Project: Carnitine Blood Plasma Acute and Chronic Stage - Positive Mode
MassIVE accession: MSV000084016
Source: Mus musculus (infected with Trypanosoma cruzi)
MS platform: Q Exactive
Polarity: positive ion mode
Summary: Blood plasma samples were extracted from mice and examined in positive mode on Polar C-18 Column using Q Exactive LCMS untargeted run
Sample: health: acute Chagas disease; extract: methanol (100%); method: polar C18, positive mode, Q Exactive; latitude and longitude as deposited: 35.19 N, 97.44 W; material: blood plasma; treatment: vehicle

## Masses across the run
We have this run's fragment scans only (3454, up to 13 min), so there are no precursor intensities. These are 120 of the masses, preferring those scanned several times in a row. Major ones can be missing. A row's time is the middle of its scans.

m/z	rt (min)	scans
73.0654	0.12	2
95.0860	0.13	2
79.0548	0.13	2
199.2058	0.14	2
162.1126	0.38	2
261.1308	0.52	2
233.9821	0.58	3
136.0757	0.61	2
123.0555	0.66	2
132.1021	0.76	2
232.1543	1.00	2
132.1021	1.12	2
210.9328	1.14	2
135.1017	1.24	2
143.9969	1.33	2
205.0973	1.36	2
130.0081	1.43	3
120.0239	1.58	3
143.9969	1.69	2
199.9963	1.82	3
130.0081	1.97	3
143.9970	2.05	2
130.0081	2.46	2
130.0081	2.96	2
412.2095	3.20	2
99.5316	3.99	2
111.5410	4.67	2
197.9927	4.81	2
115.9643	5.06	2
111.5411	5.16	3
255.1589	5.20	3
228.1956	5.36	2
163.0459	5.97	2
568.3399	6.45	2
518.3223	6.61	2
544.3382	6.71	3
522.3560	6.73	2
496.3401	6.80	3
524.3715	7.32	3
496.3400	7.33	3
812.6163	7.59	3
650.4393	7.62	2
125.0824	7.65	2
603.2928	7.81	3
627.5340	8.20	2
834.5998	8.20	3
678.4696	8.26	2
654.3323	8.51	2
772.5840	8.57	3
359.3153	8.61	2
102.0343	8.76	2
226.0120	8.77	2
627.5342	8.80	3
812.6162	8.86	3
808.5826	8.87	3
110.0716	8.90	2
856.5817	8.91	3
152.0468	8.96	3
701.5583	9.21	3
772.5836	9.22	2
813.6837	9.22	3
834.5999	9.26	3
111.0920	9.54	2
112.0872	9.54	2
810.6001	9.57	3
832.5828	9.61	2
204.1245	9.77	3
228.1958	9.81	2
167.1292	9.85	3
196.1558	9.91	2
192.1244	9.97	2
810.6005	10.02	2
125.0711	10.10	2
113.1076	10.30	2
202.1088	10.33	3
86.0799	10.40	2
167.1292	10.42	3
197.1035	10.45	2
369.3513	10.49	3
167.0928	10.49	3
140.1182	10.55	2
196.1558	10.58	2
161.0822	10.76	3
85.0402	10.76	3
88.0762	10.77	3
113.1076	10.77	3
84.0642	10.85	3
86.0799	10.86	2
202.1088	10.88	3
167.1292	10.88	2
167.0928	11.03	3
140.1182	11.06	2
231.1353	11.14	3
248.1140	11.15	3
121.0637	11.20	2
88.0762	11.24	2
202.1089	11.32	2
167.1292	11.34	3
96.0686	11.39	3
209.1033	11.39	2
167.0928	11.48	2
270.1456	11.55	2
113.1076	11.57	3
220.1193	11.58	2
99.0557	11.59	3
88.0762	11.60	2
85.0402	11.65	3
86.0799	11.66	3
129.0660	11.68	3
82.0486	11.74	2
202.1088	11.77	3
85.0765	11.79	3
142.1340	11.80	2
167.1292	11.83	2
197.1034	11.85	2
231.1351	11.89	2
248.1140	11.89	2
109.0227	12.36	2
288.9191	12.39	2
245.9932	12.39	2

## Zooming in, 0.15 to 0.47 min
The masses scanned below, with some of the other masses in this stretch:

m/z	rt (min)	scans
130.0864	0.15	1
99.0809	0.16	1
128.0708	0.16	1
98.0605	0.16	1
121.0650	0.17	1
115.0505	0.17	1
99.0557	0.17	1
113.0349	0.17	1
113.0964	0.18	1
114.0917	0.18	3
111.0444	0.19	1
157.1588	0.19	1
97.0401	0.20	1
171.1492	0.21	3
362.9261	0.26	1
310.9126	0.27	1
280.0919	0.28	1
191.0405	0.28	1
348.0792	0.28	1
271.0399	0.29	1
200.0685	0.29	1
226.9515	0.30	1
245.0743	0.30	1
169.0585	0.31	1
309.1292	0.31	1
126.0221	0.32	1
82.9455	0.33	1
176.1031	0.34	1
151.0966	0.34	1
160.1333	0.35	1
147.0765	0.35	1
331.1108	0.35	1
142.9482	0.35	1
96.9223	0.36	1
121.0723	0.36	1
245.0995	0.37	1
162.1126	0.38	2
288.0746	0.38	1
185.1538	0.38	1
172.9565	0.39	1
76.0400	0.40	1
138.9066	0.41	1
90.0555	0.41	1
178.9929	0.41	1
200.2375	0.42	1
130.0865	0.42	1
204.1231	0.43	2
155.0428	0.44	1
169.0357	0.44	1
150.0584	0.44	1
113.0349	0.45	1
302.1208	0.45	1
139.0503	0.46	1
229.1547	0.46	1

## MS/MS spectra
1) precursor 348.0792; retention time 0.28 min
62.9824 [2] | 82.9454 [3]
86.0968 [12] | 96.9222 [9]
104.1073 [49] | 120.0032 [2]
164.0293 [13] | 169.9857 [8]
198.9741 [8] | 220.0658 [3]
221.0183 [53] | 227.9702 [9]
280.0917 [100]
Low-mass fragments fit 104.1073 C5H14NO+, 86.0968 C5H12N+. Possible markers: 104.1073 (choline).

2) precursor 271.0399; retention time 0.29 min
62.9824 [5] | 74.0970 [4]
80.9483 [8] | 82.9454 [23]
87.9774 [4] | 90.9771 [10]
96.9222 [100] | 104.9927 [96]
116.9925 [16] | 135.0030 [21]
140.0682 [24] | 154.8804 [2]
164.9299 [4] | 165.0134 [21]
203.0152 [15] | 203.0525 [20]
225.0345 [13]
Reads as inorganic or metal-containing ion. A better scan would help confirm this. Estimated probability 0.78.

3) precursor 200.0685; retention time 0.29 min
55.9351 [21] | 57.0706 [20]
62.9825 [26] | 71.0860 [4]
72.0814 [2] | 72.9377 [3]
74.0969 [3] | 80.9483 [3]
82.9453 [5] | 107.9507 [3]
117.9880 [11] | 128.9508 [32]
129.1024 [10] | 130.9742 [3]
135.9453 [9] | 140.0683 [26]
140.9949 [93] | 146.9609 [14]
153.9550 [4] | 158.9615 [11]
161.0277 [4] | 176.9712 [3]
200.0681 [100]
The ion is C7H15KNO3+. Another ion of the same compound would help confirm this.

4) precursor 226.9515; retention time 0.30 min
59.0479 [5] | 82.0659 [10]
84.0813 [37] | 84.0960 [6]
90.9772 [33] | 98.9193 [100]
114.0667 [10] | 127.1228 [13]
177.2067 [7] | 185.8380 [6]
Reads as salt cluster ion. Estimated probability 0.80.

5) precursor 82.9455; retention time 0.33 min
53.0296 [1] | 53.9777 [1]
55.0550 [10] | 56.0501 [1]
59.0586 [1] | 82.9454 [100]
No confident match or formula.

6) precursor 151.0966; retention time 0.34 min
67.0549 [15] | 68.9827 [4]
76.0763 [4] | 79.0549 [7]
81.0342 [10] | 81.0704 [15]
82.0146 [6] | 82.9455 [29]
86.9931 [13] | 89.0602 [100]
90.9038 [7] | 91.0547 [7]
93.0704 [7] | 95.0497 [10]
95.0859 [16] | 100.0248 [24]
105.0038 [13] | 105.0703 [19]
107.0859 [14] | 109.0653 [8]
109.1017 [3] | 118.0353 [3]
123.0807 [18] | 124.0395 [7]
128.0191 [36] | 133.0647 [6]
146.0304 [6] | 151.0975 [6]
[M+H]+ of C6H14O4; best candidate, uncertain: Triethylene glycol, OCCOCCOCCO.

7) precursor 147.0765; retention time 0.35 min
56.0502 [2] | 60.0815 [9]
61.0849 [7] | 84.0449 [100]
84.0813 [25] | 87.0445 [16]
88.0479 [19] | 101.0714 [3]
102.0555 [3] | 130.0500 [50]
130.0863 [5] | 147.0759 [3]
Likely Glutamine, NC(=O)CCC(N)C(=O)O (C5H10N2O3, [M+H]+). Estimated probability 0.87. Class: Carboxylic acids and derivatives.
Assigned peaks: 60.0815 = C3H10N+ loss of C2HNO3; 84.0449 = C4H6NO+ loss of CH5NO2; 87.0445 = C4H7O2+ loss of CH4N2O; 130.0500 = C5H8NO3+ loss of NH3; 147.0759 = C5H11N2O3+ precursor
Structure candidates for C5H10N2O3 [M+H]+, most likely first: Glutamine, NC(=O)CCC(N)C(=O)O (0.87); none of these (0.13)

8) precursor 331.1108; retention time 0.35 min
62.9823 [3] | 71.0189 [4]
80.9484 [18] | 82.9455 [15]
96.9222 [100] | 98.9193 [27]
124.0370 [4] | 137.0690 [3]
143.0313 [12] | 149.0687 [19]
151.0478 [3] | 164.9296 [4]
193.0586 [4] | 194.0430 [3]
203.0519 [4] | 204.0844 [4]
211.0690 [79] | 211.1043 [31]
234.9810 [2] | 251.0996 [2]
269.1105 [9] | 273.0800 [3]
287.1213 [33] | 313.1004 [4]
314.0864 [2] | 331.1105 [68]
C11H20N2NaO8+; most likely C11H20N2O8 as [M+Na]+. No structure assigned.

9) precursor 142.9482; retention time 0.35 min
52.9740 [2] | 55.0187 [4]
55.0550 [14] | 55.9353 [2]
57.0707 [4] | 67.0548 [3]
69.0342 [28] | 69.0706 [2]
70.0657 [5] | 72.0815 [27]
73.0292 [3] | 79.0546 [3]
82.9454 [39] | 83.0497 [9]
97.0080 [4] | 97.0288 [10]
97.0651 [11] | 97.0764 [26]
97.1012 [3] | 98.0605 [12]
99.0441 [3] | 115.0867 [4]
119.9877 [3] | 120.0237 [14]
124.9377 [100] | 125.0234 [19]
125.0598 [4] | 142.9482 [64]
Mass differences fit H2O to 124.9377.

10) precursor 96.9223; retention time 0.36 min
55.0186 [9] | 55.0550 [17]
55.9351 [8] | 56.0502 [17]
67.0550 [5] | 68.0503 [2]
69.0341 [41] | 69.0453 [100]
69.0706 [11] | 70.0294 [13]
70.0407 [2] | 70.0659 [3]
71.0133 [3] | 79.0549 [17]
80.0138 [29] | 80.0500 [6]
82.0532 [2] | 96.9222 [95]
Unknown.

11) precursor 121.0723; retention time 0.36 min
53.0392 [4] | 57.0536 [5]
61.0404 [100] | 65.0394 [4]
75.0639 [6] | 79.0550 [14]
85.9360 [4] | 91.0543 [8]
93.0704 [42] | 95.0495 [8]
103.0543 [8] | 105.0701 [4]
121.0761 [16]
Best ion formula, uncertain: C2H9N4O2+. Estimated probability 0.64.

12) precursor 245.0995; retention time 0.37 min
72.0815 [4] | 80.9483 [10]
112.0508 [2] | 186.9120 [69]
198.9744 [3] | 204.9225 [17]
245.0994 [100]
Best ion formula, uncertain: C9H18NaO6+. Another ion of the same compound would help confirm this.

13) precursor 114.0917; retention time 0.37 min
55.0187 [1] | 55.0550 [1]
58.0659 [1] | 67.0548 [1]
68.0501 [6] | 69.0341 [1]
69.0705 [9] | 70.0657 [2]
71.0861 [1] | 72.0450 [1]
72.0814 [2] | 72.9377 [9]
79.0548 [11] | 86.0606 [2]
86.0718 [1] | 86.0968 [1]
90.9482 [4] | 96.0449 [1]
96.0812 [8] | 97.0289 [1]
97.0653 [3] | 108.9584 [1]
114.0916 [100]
[M+H]+ of C6H11NO; best candidate, uncertain: Caprolactam, OC1=NCCCCC1. Estimated probability 0.68.
Assigned peaks: 55.0187 = C3H3O+ loss of C3H9N; 55.0550 = C4H7+ loss of C2H5NO; 58.0659 = C3H8N+ loss of C3H4O; 67.0548 = C5H7+ loss of CH5NO; 68.0501 = C4H6N+ loss of C2H6O; 69.0341 = C4H5O+ loss of C2H7N; 69.0705 = C5H9+ loss of CH3NO; 70.0657 = C4H8N+ loss of C2H4O; 71.0861 = C5H11+ loss of HNCO; 72.0450 = C3H6NO+ loss of C3H6; 72.0814 = C4H10N+ loss of C2H2O; 79.0548 = C6H7+ loss of H2O + NH3; 86.0606 = C4H8NO+ loss of C2H4; 86.0968 = C5H12N+ loss of CO; 96.0812 = C6H10N+ loss of H2O; 97.0653 = C6H9O+ loss of NH3; 114.0916 = C6H12NO+ precursor
Structure candidates, most likely first: Caprolactam, OC1=NCCCCC1 as [M+H]+ (0.68); Aminocaproic acid, NCCCCCC(=O)O as [M+H-H2O]+ (0.04); none of these (0.28)

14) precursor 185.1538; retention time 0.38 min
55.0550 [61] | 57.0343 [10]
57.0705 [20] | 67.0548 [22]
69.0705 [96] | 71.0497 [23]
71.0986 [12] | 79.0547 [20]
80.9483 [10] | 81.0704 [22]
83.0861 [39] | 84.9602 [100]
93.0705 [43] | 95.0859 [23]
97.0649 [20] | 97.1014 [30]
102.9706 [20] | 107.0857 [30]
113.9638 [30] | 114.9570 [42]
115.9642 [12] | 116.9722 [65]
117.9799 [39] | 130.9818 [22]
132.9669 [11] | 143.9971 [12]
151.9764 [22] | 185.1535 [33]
C11H21O2+; most likely C11H20O2 as [M+H]+. No structure assigned. Estimated probability 0.72.
Assigned peaks: 55.0550 = C4H7+ loss of C7H14O2; 57.0343 = C3H5O+ loss of C8H16O; 57.0705 = C4H9+ loss of C7H12O2; 67.0548 = C5H7+ loss of C6H14O2; 69.0705 = C5H9+ loss of C6H12O2; 71.0497 = C4H7O+ loss of C7H14O; 79.0547 = C6H7+; 81.0704 = C6H9+ loss of C5H12O2; 83.0861 = C6H11+ loss of C5H10O2; 93.0705 = C7H9+; 95.0859 = C7H11+ loss of C4H10O2; 97.0649 = C6H9O+ loss of C5H12O; 97.1014 = C7H13+ loss of C4H8O2; 107.0857 = C8H11+; 185.1535 = C11H21O2+ precursor

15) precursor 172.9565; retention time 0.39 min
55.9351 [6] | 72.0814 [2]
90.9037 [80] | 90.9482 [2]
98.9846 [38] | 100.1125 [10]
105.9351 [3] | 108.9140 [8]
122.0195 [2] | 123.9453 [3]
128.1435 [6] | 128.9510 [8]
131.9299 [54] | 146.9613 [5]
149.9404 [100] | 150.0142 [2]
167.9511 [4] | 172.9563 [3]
Reads as inorganic or metal-containing ion. Estimated probability 0.80.

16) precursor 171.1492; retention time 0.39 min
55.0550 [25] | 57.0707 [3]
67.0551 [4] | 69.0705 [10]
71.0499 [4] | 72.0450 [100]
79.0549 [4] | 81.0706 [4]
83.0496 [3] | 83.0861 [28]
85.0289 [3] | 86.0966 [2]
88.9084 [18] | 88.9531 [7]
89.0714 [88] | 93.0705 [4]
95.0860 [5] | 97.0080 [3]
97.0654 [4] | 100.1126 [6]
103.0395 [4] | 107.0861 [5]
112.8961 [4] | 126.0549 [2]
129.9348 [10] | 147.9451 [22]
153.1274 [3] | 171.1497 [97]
[M+H]+ of C9H18N2O; best candidate, uncertain: 3-Cyclohexyl-1,1-dimethylurea, CN(C)C(=O)NC1CCCCC1. Estimated probability 0.69.
Assigned peaks: 55.0550 = C4H7+ loss of C5H12N2O; 69.0705 = C5H9+ loss of C4H10N2O; 71.0499 = C4H7O+ loss of C5H12N2; 72.0450 = C3H6NO+ loss of C6H13N; 83.0861 = C6H11+ loss of C3H8N2O; 89.0714 = C3H9N2O+ loss of C6H10; 95.0860 = C7H11+ loss of C2H8N2O; 100.1126 = C6H14N+ loss of C3H5NO; 107.0861 = C8H11+; 171.1497 = C9H19N2O+ precursor
Structure candidates for C9H18N2O [M+H]+, most likely first: 3-Cyclohexyl-1,1-dimethylurea, CN(C)C(=O)NC1CCCCC1 (0.69); none of these (0.31)

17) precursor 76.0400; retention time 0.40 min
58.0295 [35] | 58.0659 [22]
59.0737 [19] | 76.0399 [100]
Best ion formula, uncertain: C2H6NO2+.

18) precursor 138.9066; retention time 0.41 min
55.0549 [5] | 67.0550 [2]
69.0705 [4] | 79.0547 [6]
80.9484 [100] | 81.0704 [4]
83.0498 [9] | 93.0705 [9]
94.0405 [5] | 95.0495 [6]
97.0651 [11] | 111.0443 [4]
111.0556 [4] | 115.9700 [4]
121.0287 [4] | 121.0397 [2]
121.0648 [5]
No annotation.

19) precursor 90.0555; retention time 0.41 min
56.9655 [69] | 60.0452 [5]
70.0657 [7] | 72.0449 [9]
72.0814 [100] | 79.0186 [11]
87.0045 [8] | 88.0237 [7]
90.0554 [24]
The ion is C3H8NO2+. Some main peaks are unassigned, so the spectrum may be mixed.

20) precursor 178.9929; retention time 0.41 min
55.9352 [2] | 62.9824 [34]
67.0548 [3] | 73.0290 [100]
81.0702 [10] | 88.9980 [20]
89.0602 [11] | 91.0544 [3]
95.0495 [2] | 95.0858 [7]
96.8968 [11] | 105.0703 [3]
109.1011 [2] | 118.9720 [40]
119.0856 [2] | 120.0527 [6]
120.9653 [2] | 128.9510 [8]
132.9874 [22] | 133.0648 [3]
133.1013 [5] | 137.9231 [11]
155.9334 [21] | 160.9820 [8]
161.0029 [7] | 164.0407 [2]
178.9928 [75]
Mass differences fit CH2O2 to 132.9874, C2H4O2 to 118.9720.

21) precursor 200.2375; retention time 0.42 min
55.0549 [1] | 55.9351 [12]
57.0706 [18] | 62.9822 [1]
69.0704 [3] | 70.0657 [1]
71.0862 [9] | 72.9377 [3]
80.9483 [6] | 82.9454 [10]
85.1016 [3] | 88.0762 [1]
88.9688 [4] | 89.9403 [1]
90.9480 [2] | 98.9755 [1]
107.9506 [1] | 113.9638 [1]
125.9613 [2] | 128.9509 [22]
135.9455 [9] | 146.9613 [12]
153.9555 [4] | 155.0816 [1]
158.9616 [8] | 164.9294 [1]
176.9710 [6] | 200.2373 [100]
Best ion formula, uncertain: C13H30N+.

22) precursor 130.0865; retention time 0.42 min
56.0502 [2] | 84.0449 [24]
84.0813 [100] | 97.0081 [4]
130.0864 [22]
[M+H]+ of C6H11NO2; best candidate, uncertain: Pipecolic acid, O=C(O)C1CCCCN1. Estimated probability 0.70. Class: Carboxylic acids and derivatives.
Assigned peaks: 84.0449 = C4H6NO+ loss of C2H6O; 84.0813 = C5H10N+ loss of CH2O2; 130.0864 = C6H12NO2+ precursor
Structure candidates for C6H11NO2 [M+H]+, most likely first: Pipecolic acid, O=C(O)C1CCCCN1 (0.70); none of these (0.30)

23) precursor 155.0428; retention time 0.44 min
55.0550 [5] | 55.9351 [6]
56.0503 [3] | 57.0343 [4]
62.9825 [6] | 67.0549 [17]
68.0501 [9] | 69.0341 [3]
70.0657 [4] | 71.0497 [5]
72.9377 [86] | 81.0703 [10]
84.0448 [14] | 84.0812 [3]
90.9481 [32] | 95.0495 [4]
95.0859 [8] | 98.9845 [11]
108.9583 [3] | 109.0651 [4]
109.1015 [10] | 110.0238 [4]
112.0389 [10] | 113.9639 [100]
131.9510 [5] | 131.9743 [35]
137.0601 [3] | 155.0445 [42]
Best ion formula, uncertain: C4H8N2NaO3+. Some main peaks are unassigned, so the spectrum may be mixed.

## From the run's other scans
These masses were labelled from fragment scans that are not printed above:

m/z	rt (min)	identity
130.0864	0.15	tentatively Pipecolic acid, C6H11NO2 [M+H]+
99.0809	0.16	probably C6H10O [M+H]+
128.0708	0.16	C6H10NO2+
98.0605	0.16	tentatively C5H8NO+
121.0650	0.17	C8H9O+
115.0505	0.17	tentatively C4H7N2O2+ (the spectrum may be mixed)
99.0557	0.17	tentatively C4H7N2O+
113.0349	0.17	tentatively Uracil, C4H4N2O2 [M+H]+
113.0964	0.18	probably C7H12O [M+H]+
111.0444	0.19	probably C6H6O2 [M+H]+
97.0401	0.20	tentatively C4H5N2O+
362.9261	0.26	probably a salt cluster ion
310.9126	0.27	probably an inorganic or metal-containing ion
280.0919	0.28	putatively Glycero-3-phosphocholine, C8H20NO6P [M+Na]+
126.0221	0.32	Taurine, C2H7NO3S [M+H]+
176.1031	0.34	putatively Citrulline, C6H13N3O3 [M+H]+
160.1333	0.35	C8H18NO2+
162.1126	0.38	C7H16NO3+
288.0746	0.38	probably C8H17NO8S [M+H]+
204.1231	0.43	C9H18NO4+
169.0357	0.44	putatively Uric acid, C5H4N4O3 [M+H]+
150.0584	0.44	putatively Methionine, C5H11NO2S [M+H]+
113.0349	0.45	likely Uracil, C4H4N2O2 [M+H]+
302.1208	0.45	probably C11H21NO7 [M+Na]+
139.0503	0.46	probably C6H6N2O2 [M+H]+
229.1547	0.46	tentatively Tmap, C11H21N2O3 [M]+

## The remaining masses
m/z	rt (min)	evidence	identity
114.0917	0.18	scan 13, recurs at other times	tentatively Caprolactam, C6H11NO [M+H]+, usually a lab contaminant (perhaps background, or a peak's tail)
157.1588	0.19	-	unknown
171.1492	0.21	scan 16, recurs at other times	tentatively 3-Cyclohexyl-1,1-dimethylurea, C9H18N2O [M+H]+ (perhaps background, or a peak's tail)
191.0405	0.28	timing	probably [M+2Na-H]+ of the molecule that gives 147.0765 (likely Glutamine)
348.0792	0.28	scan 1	unknown
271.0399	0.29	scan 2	probably an inorganic or metal-containing ion
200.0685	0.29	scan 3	probably C7H15KNO3+
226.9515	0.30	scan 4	probably a salt cluster ion
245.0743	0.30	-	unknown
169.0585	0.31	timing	probably [M+Na]+ of the molecule that gives 147.0765 (likely Glutamine)
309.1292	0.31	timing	probably [M+H]+ of the molecule that gives 331.1108 (C11H20N2O8)
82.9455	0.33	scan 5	unknown
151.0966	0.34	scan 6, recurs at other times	tentatively Triethylene glycol, C6H14O4 [M+H]+, usually a lab contaminant (perhaps background, or a peak's tail)
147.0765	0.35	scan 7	likely Glutamine, C5H10N2O3 [M+H]+
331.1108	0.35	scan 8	probably C11H20N2O8 [M+Na]+
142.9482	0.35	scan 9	unknown
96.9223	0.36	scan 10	unknown
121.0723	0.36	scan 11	tentatively C2H9N4O2+
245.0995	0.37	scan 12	tentatively C9H18NaO6+
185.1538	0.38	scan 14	probably C11H20O2 [M+H]+
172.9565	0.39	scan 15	probably an inorganic or metal-containing ion
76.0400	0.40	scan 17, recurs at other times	tentatively C2H6NO2+ (perhaps background, or a peak's tail)
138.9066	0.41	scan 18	unknown
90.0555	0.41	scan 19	probably C3H8NO2+ (the spectrum may be mixed)
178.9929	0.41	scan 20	unknown
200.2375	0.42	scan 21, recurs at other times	tentatively C13H30N+ (perhaps background, or a peak's tail)
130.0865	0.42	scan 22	tentatively Pipecolic acid, C6H11NO2 [M+H]+
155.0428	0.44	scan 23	tentatively C4H8N2NaO3+ (the spectrum may be mixed)

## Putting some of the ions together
- At 0.35 min, 3 masses probably come from one molecule, likely Glutamine (C5H10N2O3): 147.0765 [M+H]+, 169.0585 [M+Na]+ and 191.0405 [M+2Na-H]+.
- At 0.35 min, 2 masses probably come from one molecule, C11H20N2O8: 331.1108 [M+Na]+ and 309.1292 [M+H]+.